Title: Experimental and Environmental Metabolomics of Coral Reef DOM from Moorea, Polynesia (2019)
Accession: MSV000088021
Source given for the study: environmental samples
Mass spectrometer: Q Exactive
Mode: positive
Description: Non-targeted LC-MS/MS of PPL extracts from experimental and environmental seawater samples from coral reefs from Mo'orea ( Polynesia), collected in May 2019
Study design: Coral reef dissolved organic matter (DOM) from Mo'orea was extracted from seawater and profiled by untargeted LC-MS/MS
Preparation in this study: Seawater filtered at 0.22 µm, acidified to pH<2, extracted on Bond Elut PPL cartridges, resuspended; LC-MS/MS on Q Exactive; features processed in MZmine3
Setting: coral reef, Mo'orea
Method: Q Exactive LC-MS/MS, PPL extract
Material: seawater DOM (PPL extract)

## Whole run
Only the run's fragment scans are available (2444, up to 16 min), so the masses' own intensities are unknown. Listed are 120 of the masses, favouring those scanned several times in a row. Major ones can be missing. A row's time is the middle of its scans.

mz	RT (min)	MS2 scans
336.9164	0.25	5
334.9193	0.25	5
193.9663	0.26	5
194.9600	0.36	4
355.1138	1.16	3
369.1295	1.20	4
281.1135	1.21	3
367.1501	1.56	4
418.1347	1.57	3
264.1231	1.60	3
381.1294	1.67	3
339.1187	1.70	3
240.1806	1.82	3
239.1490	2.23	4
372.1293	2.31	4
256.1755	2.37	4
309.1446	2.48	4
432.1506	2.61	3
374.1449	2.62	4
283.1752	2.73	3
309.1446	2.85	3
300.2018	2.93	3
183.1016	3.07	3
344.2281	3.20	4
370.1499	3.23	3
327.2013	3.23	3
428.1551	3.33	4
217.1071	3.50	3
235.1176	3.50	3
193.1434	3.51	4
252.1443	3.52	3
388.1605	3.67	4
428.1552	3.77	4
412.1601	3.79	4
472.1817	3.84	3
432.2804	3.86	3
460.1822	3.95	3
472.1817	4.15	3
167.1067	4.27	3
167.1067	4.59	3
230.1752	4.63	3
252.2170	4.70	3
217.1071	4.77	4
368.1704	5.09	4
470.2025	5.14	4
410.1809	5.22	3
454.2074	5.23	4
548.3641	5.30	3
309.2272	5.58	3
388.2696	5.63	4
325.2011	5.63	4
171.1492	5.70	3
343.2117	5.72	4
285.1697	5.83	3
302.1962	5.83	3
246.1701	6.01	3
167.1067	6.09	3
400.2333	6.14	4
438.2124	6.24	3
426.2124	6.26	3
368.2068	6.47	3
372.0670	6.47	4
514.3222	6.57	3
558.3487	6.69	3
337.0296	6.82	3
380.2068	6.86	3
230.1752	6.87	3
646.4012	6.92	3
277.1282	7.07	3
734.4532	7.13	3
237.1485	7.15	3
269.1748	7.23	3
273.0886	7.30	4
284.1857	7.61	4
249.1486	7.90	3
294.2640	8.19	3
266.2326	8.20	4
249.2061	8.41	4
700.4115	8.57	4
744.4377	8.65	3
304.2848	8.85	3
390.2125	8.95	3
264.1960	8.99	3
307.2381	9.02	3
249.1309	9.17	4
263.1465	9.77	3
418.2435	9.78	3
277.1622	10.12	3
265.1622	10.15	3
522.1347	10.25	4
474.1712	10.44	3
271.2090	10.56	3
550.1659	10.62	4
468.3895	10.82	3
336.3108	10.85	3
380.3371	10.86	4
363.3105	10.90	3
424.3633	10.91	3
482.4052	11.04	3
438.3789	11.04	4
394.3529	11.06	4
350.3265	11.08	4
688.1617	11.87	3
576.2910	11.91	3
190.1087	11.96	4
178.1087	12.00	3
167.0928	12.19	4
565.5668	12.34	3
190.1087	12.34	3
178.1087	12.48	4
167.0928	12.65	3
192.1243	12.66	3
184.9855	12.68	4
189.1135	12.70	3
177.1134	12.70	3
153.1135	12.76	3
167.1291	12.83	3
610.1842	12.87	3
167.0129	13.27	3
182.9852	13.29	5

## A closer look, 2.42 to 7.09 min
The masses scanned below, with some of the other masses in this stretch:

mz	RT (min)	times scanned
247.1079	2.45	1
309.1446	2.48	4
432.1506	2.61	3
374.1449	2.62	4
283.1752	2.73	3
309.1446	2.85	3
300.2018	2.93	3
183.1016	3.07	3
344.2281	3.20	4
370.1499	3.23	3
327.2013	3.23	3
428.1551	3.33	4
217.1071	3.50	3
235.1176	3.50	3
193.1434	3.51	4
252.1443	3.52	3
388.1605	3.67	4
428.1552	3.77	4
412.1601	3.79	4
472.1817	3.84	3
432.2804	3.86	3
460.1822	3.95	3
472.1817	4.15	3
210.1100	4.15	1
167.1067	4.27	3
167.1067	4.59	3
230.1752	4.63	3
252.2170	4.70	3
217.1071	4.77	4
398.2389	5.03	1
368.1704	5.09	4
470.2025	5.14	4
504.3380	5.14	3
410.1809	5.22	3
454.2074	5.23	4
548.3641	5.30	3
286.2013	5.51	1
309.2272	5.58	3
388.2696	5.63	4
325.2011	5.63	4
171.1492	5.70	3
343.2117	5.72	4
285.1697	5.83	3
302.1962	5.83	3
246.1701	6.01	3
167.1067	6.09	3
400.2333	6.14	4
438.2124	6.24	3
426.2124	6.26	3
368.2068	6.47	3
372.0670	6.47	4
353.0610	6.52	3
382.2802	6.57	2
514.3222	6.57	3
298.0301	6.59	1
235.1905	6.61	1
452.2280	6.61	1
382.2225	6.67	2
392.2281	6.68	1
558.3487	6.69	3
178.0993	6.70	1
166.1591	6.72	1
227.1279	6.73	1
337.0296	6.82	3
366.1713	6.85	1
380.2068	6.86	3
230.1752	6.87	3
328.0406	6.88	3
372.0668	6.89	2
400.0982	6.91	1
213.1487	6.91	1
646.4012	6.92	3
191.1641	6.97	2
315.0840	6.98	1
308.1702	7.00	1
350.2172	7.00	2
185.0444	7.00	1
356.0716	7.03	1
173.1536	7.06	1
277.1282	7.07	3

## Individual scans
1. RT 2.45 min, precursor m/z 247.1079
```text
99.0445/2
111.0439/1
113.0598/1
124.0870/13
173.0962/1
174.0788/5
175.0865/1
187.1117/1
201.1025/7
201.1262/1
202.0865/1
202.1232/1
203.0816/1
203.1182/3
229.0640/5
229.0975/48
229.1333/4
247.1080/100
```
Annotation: Likely formula C13H14N2O3 ([M+H]+, ion C13H15N2O3+).
Peak formulas, by exact mass: 99.0445: C5H7O2+; 201.1025: C12H13N2O+ (loss of CH2O2); 203.1182: C12H15N2O+ (loss of CO2); 229.0975: C13H13N2O2+ (loss of H2O); 247.1080: C13H15N2O3+ (precursor)

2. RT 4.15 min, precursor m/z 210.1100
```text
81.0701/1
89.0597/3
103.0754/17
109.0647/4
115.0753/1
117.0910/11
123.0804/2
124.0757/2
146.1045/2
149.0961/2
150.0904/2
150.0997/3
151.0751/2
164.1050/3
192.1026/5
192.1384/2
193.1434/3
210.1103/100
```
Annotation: Likely formula C9H17NO3 ([M+Na]+, ion C9H17NNaO3+). Another ion of the same compound would help confirm this.
Peak formulas, by exact mass: 81.0701: C6H9+; 89.0597: C4H9O2+; 103.0754: C5H11O2+; 109.0647: C7H9O+; 115.0753: C6H11O2+ (loss of C3H6NNaO); 117.0910: C6H13O2+ (loss of C3H4NNaO); 123.0804: C8H11O+; 124.0757: C7H10NO+; 150.0904: C9H12NO+; 151.0751: C9H11O2+; 164.1050: C8H15NNaO+ (loss of CH2O2); 210.1103: C9H17NNaO3+ (precursor)

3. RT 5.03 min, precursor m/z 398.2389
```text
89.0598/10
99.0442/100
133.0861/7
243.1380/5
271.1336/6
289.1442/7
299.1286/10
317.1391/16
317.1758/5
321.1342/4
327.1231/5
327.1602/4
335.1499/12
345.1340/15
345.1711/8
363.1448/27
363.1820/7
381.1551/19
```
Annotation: Likely formula C17H32O9 ([M+NH4]+, ion C17H36NO9+).
Possible structures for C17H32O9 [M+NH4]+ (probability): 0.44 C=CC(=O)OCCOCCOCCOCCOCCOCCOCCO; 0.56 other
Peak formulas, by exact mass: 89.0598: C4H9O2+; 99.0442: C5H7O2+; 133.0861: C6H13O3+

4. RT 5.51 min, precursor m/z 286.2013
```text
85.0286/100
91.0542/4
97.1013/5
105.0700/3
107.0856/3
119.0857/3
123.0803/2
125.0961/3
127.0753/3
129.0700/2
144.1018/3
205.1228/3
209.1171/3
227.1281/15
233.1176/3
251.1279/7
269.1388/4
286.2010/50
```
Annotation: [M+H]+ of CAR 8:1, C15H27NO4 (rule-based lipid annotation). Double-bond position and branching are not determined.
Peak formulas, by exact mass: 85.0286: C4H5O2+; 97.1013: C7H13+; 227.1281: C12H19O4+ (loss of C3H9N); 286.2010: C15H28NO4+ (precursor)

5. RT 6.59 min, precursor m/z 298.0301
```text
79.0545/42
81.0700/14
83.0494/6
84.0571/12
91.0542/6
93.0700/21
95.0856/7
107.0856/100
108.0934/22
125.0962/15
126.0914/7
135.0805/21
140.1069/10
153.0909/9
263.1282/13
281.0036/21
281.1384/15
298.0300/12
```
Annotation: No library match. Tentative formulas, best first: C13H13ClNO3S+, score 0.53. Top candidate: [M+H]+ of C13H12ClNO3S. Under C13H13ClNO3S+: assigned product ions: 281.0036 C13H10ClO3S+, 135.0805 C9H11O+, 107.0856 C8H11+, 95.0856 C7H11+, 93.0700 C7H9+, 91.0542 C7H7+, 83.0494 C5H7O+, 81.0700 C6H9+, 79.0545 C6H7+. Neutral losses: NH3 to 281.0036.

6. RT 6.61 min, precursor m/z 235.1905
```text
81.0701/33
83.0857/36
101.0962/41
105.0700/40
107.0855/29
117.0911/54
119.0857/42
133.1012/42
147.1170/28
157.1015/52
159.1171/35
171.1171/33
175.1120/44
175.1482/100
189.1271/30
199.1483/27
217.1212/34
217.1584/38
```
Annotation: Likely formula C12H26O4 ([M+H]+, ion C12H27O4+).

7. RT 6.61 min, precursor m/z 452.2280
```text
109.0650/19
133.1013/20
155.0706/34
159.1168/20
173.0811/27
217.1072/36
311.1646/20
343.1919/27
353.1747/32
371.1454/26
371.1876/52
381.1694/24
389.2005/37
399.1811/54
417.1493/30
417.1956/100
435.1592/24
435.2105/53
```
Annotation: Likely formula C23H30O8 ([M+NH4]+, ion C23H34NO8+).
Peak formulas, by exact mass: 109.0650: C7H9O+; 133.1013: C10H13+; 155.0706: C8H11O3+; 159.1168: C12H15+; 173.0811: C8H13O4+; 217.1072: C10H17O5+; 311.1646: C20H23O3+; 353.1747: C22H25O4+; 381.1694: C23H25O5+; 399.1811: C23H27O6+ (loss of 2 H2O + NH3)

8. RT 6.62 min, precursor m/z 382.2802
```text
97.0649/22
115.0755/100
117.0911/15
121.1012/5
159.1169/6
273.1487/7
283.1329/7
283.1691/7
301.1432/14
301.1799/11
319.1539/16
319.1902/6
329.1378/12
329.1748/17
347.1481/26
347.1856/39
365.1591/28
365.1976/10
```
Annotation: Likely formula C18H36O7 ([M+NH4]+, ion C18H40NO7+). Much of the strong signal is not assigned to this ion.

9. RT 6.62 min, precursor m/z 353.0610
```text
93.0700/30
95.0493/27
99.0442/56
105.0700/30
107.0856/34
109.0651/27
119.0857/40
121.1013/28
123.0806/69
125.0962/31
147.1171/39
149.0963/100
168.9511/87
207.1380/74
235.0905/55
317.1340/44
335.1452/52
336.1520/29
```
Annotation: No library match. No formula scored well. Low-mass fragments fit 149.0963 C10H13O+, 147.1171 C11H15+, 125.0962 C8H13O+, 123.0806 C8H11O+, 121.1013 C9H13+, 119.0857 C9H11+, 109.0651 C7H9O+, 107.0856 C8H11+, 105.0700 C8H9+, 99.0442 C5H7O2+, 95.0493 C6H7O+, 93.0700 C7H9+.

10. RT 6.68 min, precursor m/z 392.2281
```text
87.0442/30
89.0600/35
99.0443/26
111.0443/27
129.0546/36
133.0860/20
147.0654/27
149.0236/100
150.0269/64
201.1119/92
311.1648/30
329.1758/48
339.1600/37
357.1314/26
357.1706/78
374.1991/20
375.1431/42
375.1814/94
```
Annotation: Likely formula C18H30O8 ([M+NH4]+, ion C18H34NO8+).

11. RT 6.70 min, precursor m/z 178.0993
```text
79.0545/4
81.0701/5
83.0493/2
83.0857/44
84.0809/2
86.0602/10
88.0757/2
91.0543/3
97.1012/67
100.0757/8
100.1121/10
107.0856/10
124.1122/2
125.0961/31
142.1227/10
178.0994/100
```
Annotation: [M+H]+ of C8H16ClNO; best candidate, uncertain: 8-chlorooctanamide, NC(=O)CCCCCCCCl.
Possible structures for C8H16ClNO [M+H]+ (probability): 0.64 8-chlorooctanamide, NC(=O)CCCCCCCCl; 0.36 other
Peak formulas, by exact mass: 79.0545: C6H7+; 81.0701: C6H9+; 83.0857: C6H11+ (loss of C2H6ClNO); 86.0602: C4H8NO+ (loss of C4H9Cl); 97.1012: C7H13+ (loss of CH4ClNO); 100.0757: C5H10NO+ (loss of C3H7Cl); 100.1121: C6H14N+ (loss of C2H3ClO); 142.1227: C8H16NO+ (loss of HCl); 178.0994: C8H17ClNO+ (precursor)

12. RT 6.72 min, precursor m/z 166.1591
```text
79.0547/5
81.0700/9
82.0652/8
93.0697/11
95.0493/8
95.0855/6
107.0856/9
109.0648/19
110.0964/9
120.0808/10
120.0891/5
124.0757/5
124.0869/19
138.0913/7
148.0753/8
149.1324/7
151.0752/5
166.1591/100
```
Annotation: Ion formula C11H20N+; adduct and structure open. May be an in-source fragment.

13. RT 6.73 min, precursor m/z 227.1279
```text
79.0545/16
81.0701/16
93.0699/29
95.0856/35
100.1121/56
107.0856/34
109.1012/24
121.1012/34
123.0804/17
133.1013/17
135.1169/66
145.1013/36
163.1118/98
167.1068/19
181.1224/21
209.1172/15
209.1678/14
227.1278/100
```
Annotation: Likely formula C12H18O4 ([M+H]+, ion C12H19O4+).
Peak formulas, by exact mass: 79.0545: C6H7+; 81.0701: C6H9+; 93.0699: C7H9+; 95.0856: C7H11+; 107.0856: C8H11+; 109.1012: C8H13+; 121.1012: C9H13+; 123.0804: C8H11O+; 133.1013: C10H13+ (loss of C2H6O4); 135.1169: C10H15+ (loss of C2H4O4); 145.1013: C11H13+; 163.1118: C11H15O+ (loss of CH2O2 + H2O); 167.1068: C10H15O2+ (loss of C2H4O2); 181.1224: C11H17O2+ (loss of CH2O2); 209.1172: C12H17O3+ (loss of H2O); 227.1278: C12H19O4+ (precursor)

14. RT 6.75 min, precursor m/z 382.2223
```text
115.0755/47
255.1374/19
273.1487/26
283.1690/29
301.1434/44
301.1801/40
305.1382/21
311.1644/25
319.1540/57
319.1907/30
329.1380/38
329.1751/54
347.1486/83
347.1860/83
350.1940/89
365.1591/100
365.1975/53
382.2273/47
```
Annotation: Likely formula C20H28O6 ([M+NH4]+, ion C20H32NO6+).
Peak formulas, by exact mass: 115.0755: C6H11O2+; 255.1374: C17H19O2+; 273.1487: C17H21O3+; 283.1690: C19H23O2+; 301.1434: C18H21O4+; 301.1801: C19H25O3+; 305.1382: C17H21O5+; 311.1644: C20H23O3+; 319.1540: C18H23O5+; 319.1907: C19H27O4+ (loss of CH5NO2); 329.1751: C20H25O4+ (loss of 2 H2O + NH3); 347.1860: C20H27O5+ (loss of H2O + NH3)

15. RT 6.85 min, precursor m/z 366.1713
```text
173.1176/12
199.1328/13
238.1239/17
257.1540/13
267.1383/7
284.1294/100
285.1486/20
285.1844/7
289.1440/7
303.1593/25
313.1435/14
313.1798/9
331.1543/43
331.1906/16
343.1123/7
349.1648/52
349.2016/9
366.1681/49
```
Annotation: Ion formula probably C17H29NNaO4S+. Another ion of the same compound would help confirm this.

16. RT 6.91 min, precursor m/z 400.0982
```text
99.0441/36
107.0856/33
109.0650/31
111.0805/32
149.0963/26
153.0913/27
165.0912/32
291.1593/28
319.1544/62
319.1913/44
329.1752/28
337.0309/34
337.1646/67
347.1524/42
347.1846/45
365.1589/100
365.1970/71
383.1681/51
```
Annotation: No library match. No formula scored well. Low-mass fragments fit 165.0912 C10H13O2+, 153.0913 C9H13O2+, 149.0963 C10H13O+, 111.0805 C7H11O+, 109.0650 C7H9O+, 107.0856 C8H11+, 99.0441 C5H7O2+.

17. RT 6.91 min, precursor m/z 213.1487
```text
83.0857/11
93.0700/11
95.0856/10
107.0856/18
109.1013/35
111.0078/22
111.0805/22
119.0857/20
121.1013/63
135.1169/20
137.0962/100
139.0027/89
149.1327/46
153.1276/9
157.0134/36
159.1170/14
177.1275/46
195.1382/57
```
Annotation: Likely formula C12H20O3 ([M+H]+, ion C12H21O3+).
Peak formulas, by exact mass: 83.0857: C6H11+; 93.0700: C7H9+; 95.0856: C7H11+; 107.0856: C8H11+; 109.1013: C8H13+; 111.0805: C7H11O+; 119.0857: C9H11+; 121.1013: C9H13+ (loss of C3H8O3); 135.1169: C10H15+ (loss of C2H6O3); 137.0962: C9H13O+ (loss of C3H8O2); 149.1327: C11H17+ (loss of CH2O2 + H2O); 153.1276: C10H17O+ (loss of C2H4O2); 159.1170: C12H15+ (loss of 3 H2O); 177.1275: C12H17O+ (loss of 2 H2O); 195.1382: C12H19O2+ (loss of H2O)

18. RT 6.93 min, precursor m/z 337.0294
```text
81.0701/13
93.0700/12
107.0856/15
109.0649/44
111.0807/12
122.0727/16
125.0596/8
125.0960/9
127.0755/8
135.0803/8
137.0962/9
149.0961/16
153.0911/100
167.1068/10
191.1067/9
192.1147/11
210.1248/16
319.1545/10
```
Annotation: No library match. Tentative formulas, best first: C13H14BrN4O2+, score 0.34. Low-mass fragments fit 135.0803 C9H11O+, 127.0755 C7H11O2+, 125.0960 C8H13O+, 125.0596 C7H9O2+, 111.0807 C7H11O+, 109.0649 C7H9O+, 107.0856 C8H11+, 93.0700 C7H9+, 81.0701 C6H9+.

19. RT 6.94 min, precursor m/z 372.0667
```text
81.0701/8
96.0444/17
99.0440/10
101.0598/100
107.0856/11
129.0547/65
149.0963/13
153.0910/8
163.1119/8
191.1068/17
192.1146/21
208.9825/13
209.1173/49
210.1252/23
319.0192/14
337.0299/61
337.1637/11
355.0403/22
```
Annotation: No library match. Tentative formulas, best first: C15H19NO6PS+, score 0.57; C16H19ClNO5S+, score 0.38. Under C15H19NO6PS+: assigned ions: 355.0403 C15H16O6PS+, 337.0299 C15H14O5PS+, 319.0192 C15H12O4PS+, 209.1173 C12H17O3+, 191.1068 C12H15O2+, 163.1119 C11H15O+, 153.0910 C9H13O2+, 149.0963 C10H13O+, 129.0547 C6H9O3+, 107.0856 C8H11+, 101.0598 C5H9O2+, 99.0440 C5H7O2+, 96.0444 C5H6NO+, 81.0701 C6H9+. Neutral losses: NH3 to 355.0403, H2O + NH3 to 337.0299.

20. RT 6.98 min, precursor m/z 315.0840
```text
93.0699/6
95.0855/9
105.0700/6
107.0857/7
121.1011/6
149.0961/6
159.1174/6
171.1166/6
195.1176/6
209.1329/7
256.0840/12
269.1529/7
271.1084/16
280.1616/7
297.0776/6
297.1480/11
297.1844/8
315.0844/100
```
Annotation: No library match. No formula scored well. Low-mass fragments fit 159.1174 C12H15+, 149.0961 C10H13O+, 121.1011 C9H13+, 107.0857 C8H11+, 105.0700 C8H9+, 95.0855 C7H11+, 93.0699 C7H9+.

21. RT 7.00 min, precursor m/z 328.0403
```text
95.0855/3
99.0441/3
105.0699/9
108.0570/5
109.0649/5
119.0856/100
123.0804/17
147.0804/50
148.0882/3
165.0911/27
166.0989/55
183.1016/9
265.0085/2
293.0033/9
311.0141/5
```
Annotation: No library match. Tentative formulas, best first: C14H15ClNO4S+, score 0.37. Low-mass fragments fit 123.0804 C8H11O+, 119.0856 C9H11+, 105.0699 C8H9+.

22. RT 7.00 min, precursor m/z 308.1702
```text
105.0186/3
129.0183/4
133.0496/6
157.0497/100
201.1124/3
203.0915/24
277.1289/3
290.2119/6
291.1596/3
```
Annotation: Likely formula C13H22O7 ([M+NH4]+, ion C13H26NO7+).
Peak formulas, by exact mass: 129.0183: C5H5O4+; 133.0496: C5H9O4+; 157.0497: C7H9O4+; 203.0915: C9H15O5+

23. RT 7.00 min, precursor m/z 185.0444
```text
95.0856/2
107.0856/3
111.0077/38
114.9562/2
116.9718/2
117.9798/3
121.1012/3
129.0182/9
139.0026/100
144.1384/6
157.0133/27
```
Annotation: Ion formula C8H9O5+; adduct and structure open.
Possible structures (probability): 0.25 3-ethoxycarbonylpent-2-enedioic acid, CCOC(=O)C(=CC(=O)O)CC(=O)O as [M+H-H2O]+; 0.18 ethyl 2-(2,5-dioxofuran-3-yl)acetate, CCOC(=O)CC1=CC(=O)OC1=O as [M+H]+; 0.13 Ethyl aconitate, CCOC(=O)C=C(CC(=O)O)C(=O)O as [M+H-H2O]+; 0.04 ethyl (2E)-2-(4-hydroxy-5-oxofuran-2-ylidene)acetate, CCOC(=O)C=C1C=C(O)C(=O)O1 as [M+H]+; 0.40 other
Peak formulas, by exact mass: 111.0077: C5H3O3+ (loss of C3H6O2); 129.0182: C5H5O4+ (loss of C3H4O); 157.0133: C6H5O5+ (loss of C2H4)

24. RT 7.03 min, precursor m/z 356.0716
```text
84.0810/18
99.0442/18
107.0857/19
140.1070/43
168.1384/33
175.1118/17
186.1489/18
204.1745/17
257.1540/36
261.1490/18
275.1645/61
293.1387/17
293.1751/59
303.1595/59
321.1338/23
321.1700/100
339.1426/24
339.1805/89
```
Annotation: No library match. No formula scored well. Low-mass fragments fit 140.1070 C8H14NO+, 107.0857 C8H11+, 99.0442 C5H7O2+, 84.0810 C5H10N+. Possible markers: 84.0810 (lysine or pipecolate immonium).

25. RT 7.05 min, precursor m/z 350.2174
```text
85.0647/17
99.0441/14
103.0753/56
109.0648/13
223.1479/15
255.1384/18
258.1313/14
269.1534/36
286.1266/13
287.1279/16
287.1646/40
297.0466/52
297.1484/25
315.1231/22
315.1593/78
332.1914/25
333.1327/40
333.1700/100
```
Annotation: Ion formula probably C16H32NO7+. This scan alone may not settle the call. Much of the strong signal is not assigned to this ion.

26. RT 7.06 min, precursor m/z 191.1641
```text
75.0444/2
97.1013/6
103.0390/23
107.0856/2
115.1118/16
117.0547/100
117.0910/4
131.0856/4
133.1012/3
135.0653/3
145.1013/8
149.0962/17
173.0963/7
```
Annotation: Ion formula probably C10H23O3+. Another ion of the same compound would help confirm this. Much of the strong signal is not assigned to this ion.

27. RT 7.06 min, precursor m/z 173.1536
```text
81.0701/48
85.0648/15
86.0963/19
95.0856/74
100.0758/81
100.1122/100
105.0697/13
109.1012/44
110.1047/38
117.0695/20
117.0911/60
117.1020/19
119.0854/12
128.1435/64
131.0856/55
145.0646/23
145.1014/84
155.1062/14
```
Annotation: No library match. No formula scored well. Neutral losses: C4H8 to 117.0911. Low-mass fragments fit 128.1435 C8H18N+, 117.1020 C5H13N2O+, 117.0911 C6H13O2+, 100.1122 C6H14N+, 100.0758 C5H10NO+, 85.0648 C5H9O+.

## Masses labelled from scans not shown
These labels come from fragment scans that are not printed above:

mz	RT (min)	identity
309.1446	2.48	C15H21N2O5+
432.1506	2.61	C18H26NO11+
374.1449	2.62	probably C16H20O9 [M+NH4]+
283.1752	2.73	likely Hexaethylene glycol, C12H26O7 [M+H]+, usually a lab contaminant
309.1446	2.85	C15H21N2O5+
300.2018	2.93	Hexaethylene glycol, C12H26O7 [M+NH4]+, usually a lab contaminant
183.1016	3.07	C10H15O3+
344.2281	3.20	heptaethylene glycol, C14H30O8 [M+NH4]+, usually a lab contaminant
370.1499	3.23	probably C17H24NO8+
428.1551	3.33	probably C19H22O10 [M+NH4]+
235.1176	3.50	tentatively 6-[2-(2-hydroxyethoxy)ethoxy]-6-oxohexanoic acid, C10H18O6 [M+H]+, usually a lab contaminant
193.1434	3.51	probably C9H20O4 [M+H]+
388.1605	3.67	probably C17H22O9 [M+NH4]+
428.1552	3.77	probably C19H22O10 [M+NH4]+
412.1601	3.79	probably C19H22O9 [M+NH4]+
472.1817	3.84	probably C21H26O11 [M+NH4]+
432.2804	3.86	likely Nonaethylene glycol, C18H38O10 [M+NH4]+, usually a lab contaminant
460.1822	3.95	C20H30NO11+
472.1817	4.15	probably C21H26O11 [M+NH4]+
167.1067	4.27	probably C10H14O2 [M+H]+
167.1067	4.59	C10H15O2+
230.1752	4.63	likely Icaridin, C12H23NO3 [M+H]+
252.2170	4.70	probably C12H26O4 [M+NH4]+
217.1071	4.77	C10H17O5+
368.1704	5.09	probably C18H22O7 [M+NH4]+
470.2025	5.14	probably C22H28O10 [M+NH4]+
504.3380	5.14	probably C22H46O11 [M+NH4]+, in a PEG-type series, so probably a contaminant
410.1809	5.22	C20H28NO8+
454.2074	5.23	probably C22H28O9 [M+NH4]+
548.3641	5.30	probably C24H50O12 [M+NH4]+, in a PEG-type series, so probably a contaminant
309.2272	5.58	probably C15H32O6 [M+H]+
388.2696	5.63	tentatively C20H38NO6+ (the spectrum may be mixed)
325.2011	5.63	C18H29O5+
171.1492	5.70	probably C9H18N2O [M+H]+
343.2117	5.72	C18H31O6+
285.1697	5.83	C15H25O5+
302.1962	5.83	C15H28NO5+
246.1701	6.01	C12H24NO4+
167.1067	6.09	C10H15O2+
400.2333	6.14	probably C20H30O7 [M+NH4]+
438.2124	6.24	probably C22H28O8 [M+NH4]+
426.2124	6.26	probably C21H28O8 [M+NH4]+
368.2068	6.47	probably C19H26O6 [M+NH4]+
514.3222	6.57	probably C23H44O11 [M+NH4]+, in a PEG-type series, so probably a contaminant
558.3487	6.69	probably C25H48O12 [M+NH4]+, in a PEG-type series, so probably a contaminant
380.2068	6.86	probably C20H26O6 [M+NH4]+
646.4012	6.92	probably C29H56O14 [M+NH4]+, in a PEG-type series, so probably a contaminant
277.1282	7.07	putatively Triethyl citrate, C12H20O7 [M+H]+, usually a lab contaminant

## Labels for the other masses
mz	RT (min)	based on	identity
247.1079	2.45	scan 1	probably C13H14N2O3 [M+H]+
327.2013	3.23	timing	probably [M+H]+ of the molecule that gives 344.2281 (heptaethylene glycol), usually a lab contaminant
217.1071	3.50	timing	probably [M+H-H2O]+ of the molecule that gives 235.1176 (C10H18O6), usually a lab contaminant
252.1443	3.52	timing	probably [M+NH4]+ of the molecule that gives 235.1176 (C10H18O6), usually a lab contaminant
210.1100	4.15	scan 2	probably C9H17NO3 [M+Na]+
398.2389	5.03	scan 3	probably C17H32O9 [M+NH4]+
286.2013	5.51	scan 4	CAR 8:1, C15H27NO4 [M+H]+
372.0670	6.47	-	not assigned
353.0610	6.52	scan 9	not assigned
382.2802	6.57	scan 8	probably C18H36O7 [M+NH4]+ (the spectrum may be mixed)
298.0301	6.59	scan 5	not assigned
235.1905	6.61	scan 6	probably C12H26O4 [M+H]+
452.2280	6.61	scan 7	probably C23H30O8 [M+NH4]+
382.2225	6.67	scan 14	probably C20H28O6 [M+NH4]+
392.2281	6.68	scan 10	probably C18H30O8 [M+NH4]+
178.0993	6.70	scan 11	tentatively 8-chlorooctanamide, C8H16ClNO [M+H]+
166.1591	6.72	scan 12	probably C11H20N+
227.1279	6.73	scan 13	probably C12H18O4 [M+H]+
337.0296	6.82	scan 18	not assigned
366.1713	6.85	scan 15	tentatively C17H29NNaO4S+
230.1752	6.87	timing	probably [M+NH4]+ of the molecule that gives 213.1487 (C12H20O3)
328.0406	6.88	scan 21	not assigned
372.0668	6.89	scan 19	not assigned
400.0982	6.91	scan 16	not assigned
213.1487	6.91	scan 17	probably C12H20O3 [M+H]+
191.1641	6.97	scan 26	tentatively C10H23O3+ (the spectrum may be mixed)
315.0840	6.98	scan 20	not assigned
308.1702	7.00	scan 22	probably C13H22O7 [M+NH4]+
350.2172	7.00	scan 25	tentatively C16H32NO7+ (the spectrum may be mixed)
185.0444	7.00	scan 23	C8H9O5+
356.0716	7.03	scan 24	not assigned
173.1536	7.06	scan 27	not assigned

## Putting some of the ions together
- At 3.20 min, 2 masses probably come from one molecule, heptaethylene glycol (C14H30O8), usually a lab contaminant: 344.2281 [M+NH4]+ and 327.2013 [M+H]+.
- At 3.50 min, 3 masses probably come from one molecule, tentatively 6-[2-(2-hydroxyethoxy)ethoxy]-6-oxohexanoic acid (C10H18O6), usually a lab contaminant: 235.1176 [M+H]+, 252.1443 [M+NH4]+ and 217.1071 [M+H-H2O]+.
- At 6.91 min, 2 masses probably come from one molecule, C12H20O3: 213.1487 [M+H]+ and 230.1752 [M+NH4]+.